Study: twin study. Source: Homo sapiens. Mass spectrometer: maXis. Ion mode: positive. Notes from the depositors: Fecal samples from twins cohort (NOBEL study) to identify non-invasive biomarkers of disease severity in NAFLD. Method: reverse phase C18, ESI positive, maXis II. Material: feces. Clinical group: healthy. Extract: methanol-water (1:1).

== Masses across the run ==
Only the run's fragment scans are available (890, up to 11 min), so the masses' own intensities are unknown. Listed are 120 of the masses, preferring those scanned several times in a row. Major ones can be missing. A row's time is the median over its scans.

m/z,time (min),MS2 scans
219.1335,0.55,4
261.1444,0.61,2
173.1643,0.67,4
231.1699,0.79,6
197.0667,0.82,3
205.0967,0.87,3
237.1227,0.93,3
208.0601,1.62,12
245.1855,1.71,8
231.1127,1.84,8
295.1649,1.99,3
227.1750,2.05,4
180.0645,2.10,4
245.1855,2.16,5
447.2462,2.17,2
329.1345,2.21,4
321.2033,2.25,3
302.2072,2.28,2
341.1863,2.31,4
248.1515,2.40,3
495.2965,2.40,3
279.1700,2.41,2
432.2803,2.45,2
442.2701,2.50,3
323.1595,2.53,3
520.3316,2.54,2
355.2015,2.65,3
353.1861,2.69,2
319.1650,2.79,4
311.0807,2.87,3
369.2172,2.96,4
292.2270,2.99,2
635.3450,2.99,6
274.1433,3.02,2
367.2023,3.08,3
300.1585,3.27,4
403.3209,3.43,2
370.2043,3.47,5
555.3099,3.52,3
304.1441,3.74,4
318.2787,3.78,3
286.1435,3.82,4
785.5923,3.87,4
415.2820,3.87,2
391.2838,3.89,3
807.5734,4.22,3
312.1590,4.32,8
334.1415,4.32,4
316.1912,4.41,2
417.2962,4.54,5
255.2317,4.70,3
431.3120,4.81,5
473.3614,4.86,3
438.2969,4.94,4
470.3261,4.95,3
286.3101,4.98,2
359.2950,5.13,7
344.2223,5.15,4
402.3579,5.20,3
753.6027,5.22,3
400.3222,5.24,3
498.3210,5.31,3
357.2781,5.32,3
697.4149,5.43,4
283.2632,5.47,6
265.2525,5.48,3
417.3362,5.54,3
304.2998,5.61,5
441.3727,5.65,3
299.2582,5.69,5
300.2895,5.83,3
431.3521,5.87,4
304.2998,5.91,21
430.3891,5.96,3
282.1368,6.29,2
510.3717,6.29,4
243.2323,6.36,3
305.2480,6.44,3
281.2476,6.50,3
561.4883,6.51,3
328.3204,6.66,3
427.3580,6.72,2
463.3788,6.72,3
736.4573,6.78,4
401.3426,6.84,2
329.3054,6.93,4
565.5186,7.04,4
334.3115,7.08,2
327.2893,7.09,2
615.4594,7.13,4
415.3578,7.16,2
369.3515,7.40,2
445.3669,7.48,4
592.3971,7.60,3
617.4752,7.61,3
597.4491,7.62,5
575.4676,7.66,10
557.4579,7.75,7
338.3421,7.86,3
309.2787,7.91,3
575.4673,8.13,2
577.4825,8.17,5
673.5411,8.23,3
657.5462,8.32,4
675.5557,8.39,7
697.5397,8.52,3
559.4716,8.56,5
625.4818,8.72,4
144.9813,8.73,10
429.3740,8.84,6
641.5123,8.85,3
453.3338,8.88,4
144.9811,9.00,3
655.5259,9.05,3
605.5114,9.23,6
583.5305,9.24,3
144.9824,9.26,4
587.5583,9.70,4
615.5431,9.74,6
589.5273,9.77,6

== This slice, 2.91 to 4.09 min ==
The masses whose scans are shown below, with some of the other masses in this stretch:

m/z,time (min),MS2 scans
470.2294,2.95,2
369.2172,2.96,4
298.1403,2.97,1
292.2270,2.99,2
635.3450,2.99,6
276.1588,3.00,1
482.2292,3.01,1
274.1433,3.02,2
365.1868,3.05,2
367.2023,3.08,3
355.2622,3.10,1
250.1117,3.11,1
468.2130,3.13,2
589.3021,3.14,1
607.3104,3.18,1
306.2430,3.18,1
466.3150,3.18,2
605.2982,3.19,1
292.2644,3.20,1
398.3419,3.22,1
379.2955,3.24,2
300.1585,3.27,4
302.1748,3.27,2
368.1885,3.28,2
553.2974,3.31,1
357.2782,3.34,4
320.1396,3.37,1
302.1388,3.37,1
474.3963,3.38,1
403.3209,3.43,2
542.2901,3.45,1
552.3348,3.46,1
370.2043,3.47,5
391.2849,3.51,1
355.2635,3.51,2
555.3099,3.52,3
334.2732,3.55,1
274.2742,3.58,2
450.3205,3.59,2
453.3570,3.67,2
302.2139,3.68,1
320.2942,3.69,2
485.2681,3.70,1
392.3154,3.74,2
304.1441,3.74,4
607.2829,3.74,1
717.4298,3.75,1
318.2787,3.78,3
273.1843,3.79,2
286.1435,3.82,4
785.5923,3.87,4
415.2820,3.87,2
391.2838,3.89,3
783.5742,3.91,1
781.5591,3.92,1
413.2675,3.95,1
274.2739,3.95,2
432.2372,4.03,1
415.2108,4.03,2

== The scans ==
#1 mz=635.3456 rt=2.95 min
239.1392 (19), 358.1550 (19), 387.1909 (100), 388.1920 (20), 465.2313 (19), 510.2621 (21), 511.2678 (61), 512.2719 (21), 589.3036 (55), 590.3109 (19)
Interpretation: Neutral losses: C2H6O to 589.3036.

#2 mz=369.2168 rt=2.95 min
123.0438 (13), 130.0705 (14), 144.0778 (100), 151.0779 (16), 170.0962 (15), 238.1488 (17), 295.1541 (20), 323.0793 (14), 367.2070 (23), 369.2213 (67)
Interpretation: By mass alone: 170.0962 C12H12N+, 123.0438 C7H7O2+. Formula candidates: C22H29N2O3+, score 0.34.

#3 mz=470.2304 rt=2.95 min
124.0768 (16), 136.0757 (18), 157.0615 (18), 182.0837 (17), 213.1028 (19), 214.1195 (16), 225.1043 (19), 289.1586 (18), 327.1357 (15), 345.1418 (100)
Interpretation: By mass alone: 136.0757 C8H10NO+.

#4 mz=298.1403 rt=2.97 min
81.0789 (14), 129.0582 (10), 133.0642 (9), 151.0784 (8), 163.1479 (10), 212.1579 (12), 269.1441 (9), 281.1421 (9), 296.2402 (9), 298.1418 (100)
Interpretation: Tentative composition C16H21NNaO3+. Another ion of the same compound would help confirm this.

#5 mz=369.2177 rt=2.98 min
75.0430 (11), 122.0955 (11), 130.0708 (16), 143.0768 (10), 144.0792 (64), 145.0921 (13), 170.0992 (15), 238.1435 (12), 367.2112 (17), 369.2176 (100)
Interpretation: [M+H]+ of C22H28N2O3; best candidate, uncertain: Hirsutine, CCC1CN2CCc3c([nH]c4ccccc34)C2CC1C(=COC)C(=O)OC.

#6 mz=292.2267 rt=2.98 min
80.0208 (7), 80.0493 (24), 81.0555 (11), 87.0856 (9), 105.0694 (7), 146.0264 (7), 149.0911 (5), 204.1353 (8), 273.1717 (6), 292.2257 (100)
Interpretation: Tentative composition C18H30NO2+.

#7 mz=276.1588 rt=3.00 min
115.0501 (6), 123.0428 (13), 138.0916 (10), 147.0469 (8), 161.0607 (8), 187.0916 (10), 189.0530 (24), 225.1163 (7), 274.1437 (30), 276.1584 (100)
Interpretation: C16H22NO3+; most likely C16H21NO3 as [M+H]+. No structure assigned.

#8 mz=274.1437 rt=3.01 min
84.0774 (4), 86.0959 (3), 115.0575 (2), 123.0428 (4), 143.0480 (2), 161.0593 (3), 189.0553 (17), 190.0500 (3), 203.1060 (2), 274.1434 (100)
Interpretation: C16H20NO3+; most likely C16H19NO3 as [M+H]+. No structure assigned.

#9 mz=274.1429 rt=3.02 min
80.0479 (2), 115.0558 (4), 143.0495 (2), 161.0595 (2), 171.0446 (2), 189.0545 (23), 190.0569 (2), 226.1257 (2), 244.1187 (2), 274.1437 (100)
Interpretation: Tentative composition C16H20NO3+. Confidence 0.80.
Peaks: 274.1437: C16H20NO3+ (precursor); 189.0545: C11H9O3+ (C5H11N lost); 161.0595: C10H9O2+; 143.0495: C10H7O+

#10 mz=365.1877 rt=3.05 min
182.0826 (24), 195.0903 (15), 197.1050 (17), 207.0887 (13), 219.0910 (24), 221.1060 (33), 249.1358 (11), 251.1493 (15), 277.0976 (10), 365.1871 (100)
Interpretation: Unassigned.

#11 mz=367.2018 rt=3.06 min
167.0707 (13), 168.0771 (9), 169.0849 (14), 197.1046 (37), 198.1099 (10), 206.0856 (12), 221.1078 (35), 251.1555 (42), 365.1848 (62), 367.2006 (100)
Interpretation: C22H27N2O3+; most likely C22H26N2O3 as [M+H]+. No structure assigned.

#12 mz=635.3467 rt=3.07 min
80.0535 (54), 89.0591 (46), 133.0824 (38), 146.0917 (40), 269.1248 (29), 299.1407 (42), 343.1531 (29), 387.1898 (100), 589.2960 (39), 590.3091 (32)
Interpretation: By mass alone: 146.0917 C5H12N3O2+, 89.0591 C4H9O2+.

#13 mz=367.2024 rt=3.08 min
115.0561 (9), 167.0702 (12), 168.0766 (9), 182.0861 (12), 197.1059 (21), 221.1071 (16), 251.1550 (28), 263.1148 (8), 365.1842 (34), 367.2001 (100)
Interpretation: Tentative composition C22H27N2O3+. A better scan would help confirm this.

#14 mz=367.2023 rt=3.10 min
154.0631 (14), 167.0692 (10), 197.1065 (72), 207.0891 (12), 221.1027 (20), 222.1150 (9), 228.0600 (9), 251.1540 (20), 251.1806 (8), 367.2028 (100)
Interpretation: Unknown.

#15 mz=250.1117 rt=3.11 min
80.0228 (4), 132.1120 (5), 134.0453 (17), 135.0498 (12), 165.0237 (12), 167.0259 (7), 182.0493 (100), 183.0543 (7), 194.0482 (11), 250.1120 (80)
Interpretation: [M+H]+ of C11H15N5S; best candidate, uncertain: N-(3-methylbut-2-enyl)-2-methylsulfanyl-7H-purin-6-amine, CSc1nc(NCC=C(C)C)c2[nH]cnc2n1. A better scan would help confirm this. Confidence 0.53.
Candidates for C11H15N5S [M+H]+, with the chance of each: N-(3-methylbut-2-enyl)-2-methylsulfanyl-7H-purin-6-amine, CSc1nc(NCC=C(C)C)c2[nH]cnc2n1: 0.53; none of these: 0.47
Peaks: 250.1120: C11H16N5S+ (precursor); 194.0482: C7H8N5S+ (C4H8 lost); 182.0493: C6H8N5S+ (C5H8 lost); 134.0453: C5H4N5+

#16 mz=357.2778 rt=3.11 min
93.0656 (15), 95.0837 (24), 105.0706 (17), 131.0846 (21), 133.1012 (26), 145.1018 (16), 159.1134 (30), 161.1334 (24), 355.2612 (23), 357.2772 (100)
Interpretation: Tentative composition C24H37O2+.

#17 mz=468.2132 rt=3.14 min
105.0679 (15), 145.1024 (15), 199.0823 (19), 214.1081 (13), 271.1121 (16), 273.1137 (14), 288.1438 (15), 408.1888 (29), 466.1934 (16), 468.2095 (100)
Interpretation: Tentative composition C25H30N3O6+. A better scan would help confirm this. Confidence 0.76.
Peaks: 468.2095: C25H30N3O6+ (precursor); 408.1888: C23H26N3O4+ (C2H4O2 lost); 288.1438: C13H22NO6+; 273.1137: C19H15NO+•; 214.1081: C13H14N2O+•; 199.0823: C9H13NO4+•

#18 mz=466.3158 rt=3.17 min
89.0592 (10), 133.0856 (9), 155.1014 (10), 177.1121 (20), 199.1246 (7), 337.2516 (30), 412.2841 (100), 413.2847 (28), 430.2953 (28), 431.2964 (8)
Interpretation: [M+H]+ of C26H43NO6; best candidate, uncertain: glycocholic acid, CC(CCC(=O)NCC(=O)O)C1CCC2C3C(O)CC4CC(O)CCC4(C)C3CC(O)C12C. Confidence 0.66. Likely class: Steroids and steroid derivatives.
Candidates for C26H43NO6 [M+H]+, with the chance of each: glycocholic acid, CC(CCC(=O)NCC(=O)O)C1CCC2C3C(O)CC4CC(O)CCC4(C)C3CC(O)C12C: 0.66; CC(CCC(=O)NCC(=O)O)C1CCC2C3(O)CCC4CC(O)CCC4(C)C3CC(O)C12C: 0.04; none of these: 0.30
Peaks: 430.2953: C26H40NO4+ (2 H2O lost); 412.2841: C26H38NO3+ (3 H2O lost); 337.2516: C24H33O+

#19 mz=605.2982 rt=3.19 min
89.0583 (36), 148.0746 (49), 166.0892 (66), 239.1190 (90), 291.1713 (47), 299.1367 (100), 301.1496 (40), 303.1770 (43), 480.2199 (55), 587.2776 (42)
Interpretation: C33H41N4O7+; most likely C33H40N4O7 as [M+H]+. No structure assigned. Confidence 0.78. Likely class: Tetrapyrroles and derivatives. A better scan would help confirm this.
Peaks: 301.1496: C12H21N4O5+; 299.1367: C17H19N2O3+; 291.1713: C19H21N3+•; 148.0746: C9H10NO+

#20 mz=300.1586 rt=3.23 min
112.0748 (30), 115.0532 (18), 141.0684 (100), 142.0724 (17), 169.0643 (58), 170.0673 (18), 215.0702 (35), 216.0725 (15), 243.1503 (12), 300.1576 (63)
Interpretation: [M+H]+ of C18H21NO3; best candidate, uncertain: O=C(C=CC=CC=Cc1ccc(O)c(O)c1)N1CCCCC1. Confidence 0.64.
Candidates for C18H21NO3 [M+H]+, with the chance of each: O=C(C=CC=CC=Cc1ccc(O)c(O)c1)N1CCCCC1: 0.64; none of these: 0.36
Peaks: 300.1576: C18H22NO3+ (precursor); 215.0702: C13H11O3+ (C5H11N lost); 169.0643: C12H9O+; 141.0684: C11H9+; 115.0532: C9H7+; 112.0748: C6H10NO+

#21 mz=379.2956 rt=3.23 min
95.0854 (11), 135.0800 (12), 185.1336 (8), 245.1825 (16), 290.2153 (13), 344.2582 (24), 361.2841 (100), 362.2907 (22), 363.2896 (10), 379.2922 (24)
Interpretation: Tentative composition C22H39N2O3+. A better scan would help confirm this. Confidence 0.77.
Peaks: 379.2922: C22H39N2O3+ (precursor); 362.2907: C22H38N2O2+•; 361.2841: C22H37N2O2+ (H2O lost); 344.2582: C22H34NO2+ (H2O + NH3 lost); 135.0800: C9H11O+; 95.0854: C7H11+

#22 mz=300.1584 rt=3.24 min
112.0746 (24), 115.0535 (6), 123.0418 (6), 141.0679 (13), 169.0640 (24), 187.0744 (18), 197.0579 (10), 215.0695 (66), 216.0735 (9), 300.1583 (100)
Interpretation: [M+H]+ of C18H21NO3; best candidate, uncertain: O=C(C=CC=CC=Cc1ccc(O)c(O)c1)N1CCCCC1. Confidence 0.64.
Candidates for C18H21NO3 [M+H]+, with the chance of each: O=C(C=CC=CC=Cc1ccc(O)c(O)c1)N1CCCCC1: 0.64; none of these: 0.36
Peaks: 300.1583: C18H22NO3+ (precursor); 215.0695: C13H11O3+ (C5H11N lost); 197.0579: C13H9O2+; 187.0744: C12H11O2+; 169.0640: C12H9O+; 115.0535: C9H7+; 112.0746: C6H10NO+

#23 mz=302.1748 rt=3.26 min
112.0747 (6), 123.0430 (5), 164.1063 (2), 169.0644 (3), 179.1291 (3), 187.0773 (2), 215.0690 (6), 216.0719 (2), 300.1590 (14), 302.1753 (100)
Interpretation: C18H24NO3+; most likely C18H23NO3 as [M+H]+. No structure assigned. Confidence 0.99.
Candidates for C18H23NO3 [M+H]+, with the chance of each: O=C(C=CC=CCCc1ccc(O)c(O)c1)N1CCCCC1 (in silico): 0.13; none of these: 0.87
Peaks: 302.1753: C18H24NO3+ (precursor); 215.0690: C13H11O3+ (C5H13N lost); 179.1291: C11H17NO+•; 169.0644: C12H9O+; 164.1063: C10H14NO+; 123.0430: C7H7O2+; 112.0747: C6H10NO+

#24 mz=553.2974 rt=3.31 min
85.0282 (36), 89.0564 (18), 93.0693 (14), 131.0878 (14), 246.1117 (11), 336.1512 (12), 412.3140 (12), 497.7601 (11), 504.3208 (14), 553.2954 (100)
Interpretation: By mass alone: 93.0693 C7H9+, 85.0282 C4H5O2+.

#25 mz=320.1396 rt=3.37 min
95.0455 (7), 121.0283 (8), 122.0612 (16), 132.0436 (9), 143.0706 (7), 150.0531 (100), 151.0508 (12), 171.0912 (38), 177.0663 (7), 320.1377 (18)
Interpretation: C19H18N3O2+; most likely C19H17N3O2 as [M+H]+. No structure assigned. Much of the strong signal is not assigned to this ion.

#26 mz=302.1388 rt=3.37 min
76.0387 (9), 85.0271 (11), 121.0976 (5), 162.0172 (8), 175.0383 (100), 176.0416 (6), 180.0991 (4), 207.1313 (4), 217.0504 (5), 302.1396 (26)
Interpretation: Tentative composition C17H20NO4+. Confidence 0.83.
Peaks: 302.1396: C17H20NO4+ (precursor); 175.0383: C10H7O3+; 85.0271: C4H5O2+; 76.0387: C2H6NO2+

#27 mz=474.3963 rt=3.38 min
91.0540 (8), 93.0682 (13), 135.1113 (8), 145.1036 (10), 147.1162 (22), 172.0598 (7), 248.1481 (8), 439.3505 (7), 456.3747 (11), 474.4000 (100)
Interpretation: By mass alone: 147.1162 C11H15+, 91.0540 C7H7+.

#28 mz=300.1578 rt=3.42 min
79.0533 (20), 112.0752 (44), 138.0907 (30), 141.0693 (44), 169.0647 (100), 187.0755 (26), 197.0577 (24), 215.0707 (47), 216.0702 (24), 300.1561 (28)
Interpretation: [M+H]+ of C18H21NO3; best candidate, uncertain: O=C(C=CC=CC=Cc1ccc(O)c(O)c1)N1CCCCC1. Confidence 0.62.
Candidates for C18H21NO3 [M+H]+, with the chance of each: O=C(C=CC=CC=Cc1ccc(O)c(O)c1)N1CCCCC1: 0.62; none of these: 0.38
Peaks: 300.1561: C18H22NO3+ (precursor); 187.0755: C12H11O2+; 169.0647: C12H9O+; 141.0693: C11H9+; 138.0907: C8H12NO+; 112.0752: C6H10NO+; 79.0533: C6H7+

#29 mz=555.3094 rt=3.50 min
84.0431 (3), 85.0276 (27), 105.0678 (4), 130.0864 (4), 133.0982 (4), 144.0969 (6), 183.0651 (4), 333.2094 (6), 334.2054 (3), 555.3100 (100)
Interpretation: By mass alone: 130.0864 C6H12NO2+, 85.0276 C4H5O2+.

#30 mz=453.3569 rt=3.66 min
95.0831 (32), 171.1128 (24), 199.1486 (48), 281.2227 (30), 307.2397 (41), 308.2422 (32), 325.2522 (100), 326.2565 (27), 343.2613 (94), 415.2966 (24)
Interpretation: Tentative composition C27H49O5+. Much of the strong signal is not assigned to this ion.

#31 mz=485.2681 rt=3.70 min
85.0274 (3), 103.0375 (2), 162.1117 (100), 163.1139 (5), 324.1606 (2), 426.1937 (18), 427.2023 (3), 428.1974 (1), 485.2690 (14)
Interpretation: Neutral losses: C3H9N to 426.1937. Formula candidates: C24H41N2O6S+, score 0.08.

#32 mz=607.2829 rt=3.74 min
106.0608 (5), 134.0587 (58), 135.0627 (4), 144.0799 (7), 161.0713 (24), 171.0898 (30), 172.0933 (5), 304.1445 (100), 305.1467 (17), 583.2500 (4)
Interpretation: Tentative composition C38H35N6O2+. Confidence 0.55.
Peaks: 144.0799: C10H10N+; 134.0587: C8H8NO+

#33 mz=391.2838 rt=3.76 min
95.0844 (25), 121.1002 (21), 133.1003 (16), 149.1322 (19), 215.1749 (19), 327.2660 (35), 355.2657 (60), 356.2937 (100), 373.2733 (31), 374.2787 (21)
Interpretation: Ion formula C24H39O4+; adduct and structure open. A better scan would help confirm this.

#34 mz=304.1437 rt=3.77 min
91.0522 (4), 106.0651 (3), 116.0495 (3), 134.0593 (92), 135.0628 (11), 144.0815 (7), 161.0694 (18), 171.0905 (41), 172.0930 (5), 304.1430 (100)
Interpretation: Ion formula C19H18N3O+; adduct and structure open. Confidence 0.98.
Peaks: 304.1430: C19H18N3O+ (precursor); 171.0905: C11H11N2+; 161.0694: C9H9N2O+; 134.0593: C8H8NO+

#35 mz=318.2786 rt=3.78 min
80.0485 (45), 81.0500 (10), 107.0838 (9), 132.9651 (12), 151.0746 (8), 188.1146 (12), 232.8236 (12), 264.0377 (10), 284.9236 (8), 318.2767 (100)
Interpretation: Ion formula C21H36NO+; adduct and structure open.

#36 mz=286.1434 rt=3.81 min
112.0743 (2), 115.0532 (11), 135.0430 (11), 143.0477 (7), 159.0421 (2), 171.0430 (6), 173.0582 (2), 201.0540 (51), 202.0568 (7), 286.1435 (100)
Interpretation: [M+H]+, C17H19NO3, O=C(C=CC=Cc1ccc2c(c1)OCO2)N1CCCCC1, Piperine [level 2] Regioisomers cannot be ruled out by MS2.
Peaks: 286.1435: C17H20NO3+ (precursor); 201.0540: C12H9O3+ (C5H11N lost); 173.0582: C11H9O2+; 171.0430: C11H7O2+; 143.0477: C10H7O+; 135.0430: C8H7O2+; 115.0532: C9H7+; 112.0743: C6H10NO+

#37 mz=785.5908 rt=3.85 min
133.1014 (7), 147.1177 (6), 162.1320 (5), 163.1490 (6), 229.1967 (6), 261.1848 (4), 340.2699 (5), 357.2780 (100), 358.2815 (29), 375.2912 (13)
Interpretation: Ion formula C48H81O8+; adduct and structure open. Confidence 1.00.
Peaks: 357.2780: C24H37O2+; 261.1848: C17H25O2+; 133.1014: C10H13+

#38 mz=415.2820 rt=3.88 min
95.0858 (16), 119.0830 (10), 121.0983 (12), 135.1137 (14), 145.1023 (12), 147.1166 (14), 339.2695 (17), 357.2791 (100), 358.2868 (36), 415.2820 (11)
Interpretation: Likely ChenoDeoxyCholic acid, CC(CCC(=O)O)C1CCC2C3C(O)CC4CC(O)CCC4(C)C3CCC12C or a close isomer (C24H40O4, [M+Na]+). Confidence 0.87.
Peaks: 415.2820: C24H40NaO4+ (precursor); 358.2868: C24H38O2+•; 357.2791: C24H37O2+; 147.1166: C11H15+; 95.0858: C7H11+

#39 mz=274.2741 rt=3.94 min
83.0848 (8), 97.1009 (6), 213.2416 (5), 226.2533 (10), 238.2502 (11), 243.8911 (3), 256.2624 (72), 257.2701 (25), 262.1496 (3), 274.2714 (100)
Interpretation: C16H36NO2+; most likely C16H35NO2 as [M+H]+. No structure assigned. Confidence 0.91.
Peaks: 274.2714: C16H36NO2+ (precursor); 256.2624: C16H34NO+ (H2O lost); 97.1009: C7H13+; 83.0848: C6H11+

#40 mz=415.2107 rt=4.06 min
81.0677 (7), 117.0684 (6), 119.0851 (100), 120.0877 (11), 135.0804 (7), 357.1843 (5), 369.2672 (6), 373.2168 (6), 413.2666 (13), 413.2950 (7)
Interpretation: C24H31O6+; most likely C24H30O6 as [M+H]+. No structure assigned. Confidence 0.79.
Candidates for C24H30O6 [M+H]+, with the chance of each: Austinoneol, C=C1C2(C)CC3=C(C)C4(C=CC(=O)OC4(C)C)CCC3(C)C1(C(=O)OC)C(=O)C2O: 0.14; none of these: 0.86
Peaks: 135.0804: C9H11O+; 119.0851: C9H11+

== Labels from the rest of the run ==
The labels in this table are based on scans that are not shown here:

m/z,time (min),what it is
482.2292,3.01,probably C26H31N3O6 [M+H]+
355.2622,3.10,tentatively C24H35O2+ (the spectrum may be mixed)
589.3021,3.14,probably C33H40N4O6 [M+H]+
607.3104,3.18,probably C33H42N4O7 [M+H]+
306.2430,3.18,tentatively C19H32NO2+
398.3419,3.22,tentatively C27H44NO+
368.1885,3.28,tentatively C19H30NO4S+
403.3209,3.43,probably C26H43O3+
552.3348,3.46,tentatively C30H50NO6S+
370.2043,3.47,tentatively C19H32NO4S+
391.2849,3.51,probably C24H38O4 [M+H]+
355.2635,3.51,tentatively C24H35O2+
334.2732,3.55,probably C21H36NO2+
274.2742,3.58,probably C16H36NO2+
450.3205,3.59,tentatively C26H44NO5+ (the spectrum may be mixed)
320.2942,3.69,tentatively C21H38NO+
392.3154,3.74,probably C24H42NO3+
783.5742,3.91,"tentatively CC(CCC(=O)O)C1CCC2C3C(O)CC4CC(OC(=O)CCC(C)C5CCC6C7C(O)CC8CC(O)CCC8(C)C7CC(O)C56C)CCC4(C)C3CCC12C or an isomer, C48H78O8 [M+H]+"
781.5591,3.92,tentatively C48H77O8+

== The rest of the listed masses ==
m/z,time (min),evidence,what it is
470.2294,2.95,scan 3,no label
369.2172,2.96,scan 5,"tentatively Hirsutine, C22H28N2O3 [M+H]+"
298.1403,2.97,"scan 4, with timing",probably [M+Na]+ of the molecule that gives 276.1588 (C16H21NO3)
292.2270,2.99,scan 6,tentatively C18H30NO2+
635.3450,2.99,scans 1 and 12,no label
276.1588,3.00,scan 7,probably C16H21NO3 [M+H]+
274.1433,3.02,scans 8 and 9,probably C16H19NO3 [M+H]+
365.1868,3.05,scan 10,no label
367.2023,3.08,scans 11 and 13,probably C22H26N2O3 [M+H]+
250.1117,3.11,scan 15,"tentatively N-(3-methylbut-2-enyl)-2-methylsulfanyl-7H-purin-6-amine, C11H15N5S [M+H]+"
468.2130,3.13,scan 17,tentatively C25H30N3O6+
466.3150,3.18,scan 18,"tentatively glycocholic acid, C26H43NO6 [M+H]+"
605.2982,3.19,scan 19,probably C33H40N4O7 [M+H]+
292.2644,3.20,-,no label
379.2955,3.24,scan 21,tentatively C22H39N2O3+
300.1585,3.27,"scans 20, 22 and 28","tentatively O=C(C=CC=CC=Cc1ccc(O)c(O)c1)N1CCCCC1, C18H21NO3 [M+H]+"
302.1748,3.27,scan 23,probably C18H23NO3 [M+H]+
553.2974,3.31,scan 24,no label
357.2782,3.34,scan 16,tentatively C24H37O2+
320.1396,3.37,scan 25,probably C19H17N3O2 [M+H]+ (the spectrum may be mixed)
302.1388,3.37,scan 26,tentatively C17H20NO4+
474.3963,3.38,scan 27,no label
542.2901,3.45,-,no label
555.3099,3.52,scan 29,no label
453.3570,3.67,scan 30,tentatively C27H49O5+ (the spectrum may be mixed)
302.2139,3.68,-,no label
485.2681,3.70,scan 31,no label
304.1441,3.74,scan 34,C19H18N3O+
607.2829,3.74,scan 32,tentatively C38H35N6O2+
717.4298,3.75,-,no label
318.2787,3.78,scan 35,probably C21H36NO+
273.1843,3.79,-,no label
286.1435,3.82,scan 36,"putatively Piperine, C17H19NO3 [M+H]+"
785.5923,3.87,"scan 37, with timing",probably [2M+H]+ of the molecule that gives 415.2820 (likely ChenoDeoxyCholic acid or an isomer)
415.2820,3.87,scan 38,"likely ChenoDeoxyCholic acid or an isomer, C24H40O4 [M+Na]+"
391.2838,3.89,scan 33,probably C24H39O4+
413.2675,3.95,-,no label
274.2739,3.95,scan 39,probably C16H35NO2 [M+H]+
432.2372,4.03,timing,probably [M+NH4]+ of the molecule that gives 415.2108 (C24H30O6)
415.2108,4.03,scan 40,probably C24H30O6 [M+H]+

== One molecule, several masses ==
- At 3.00 min, 2 masses probably come from one molecule, C16H21NO3: 276.1588 [M+H]+ and 298.1403 [M+Na]+.
- At 3.87 min, 2 masses probably come from one molecule, likely ChenoDeoxyCholic acid or an isomer (C24H40O4): 415.2820 [M+Na]+ and 785.5923 [2M+H]+.
- At 4.03 min, 2 masses probably come from one molecule, C24H30O6: 415.2108 [M+H]+ and 432.2372 [M+NH4]+.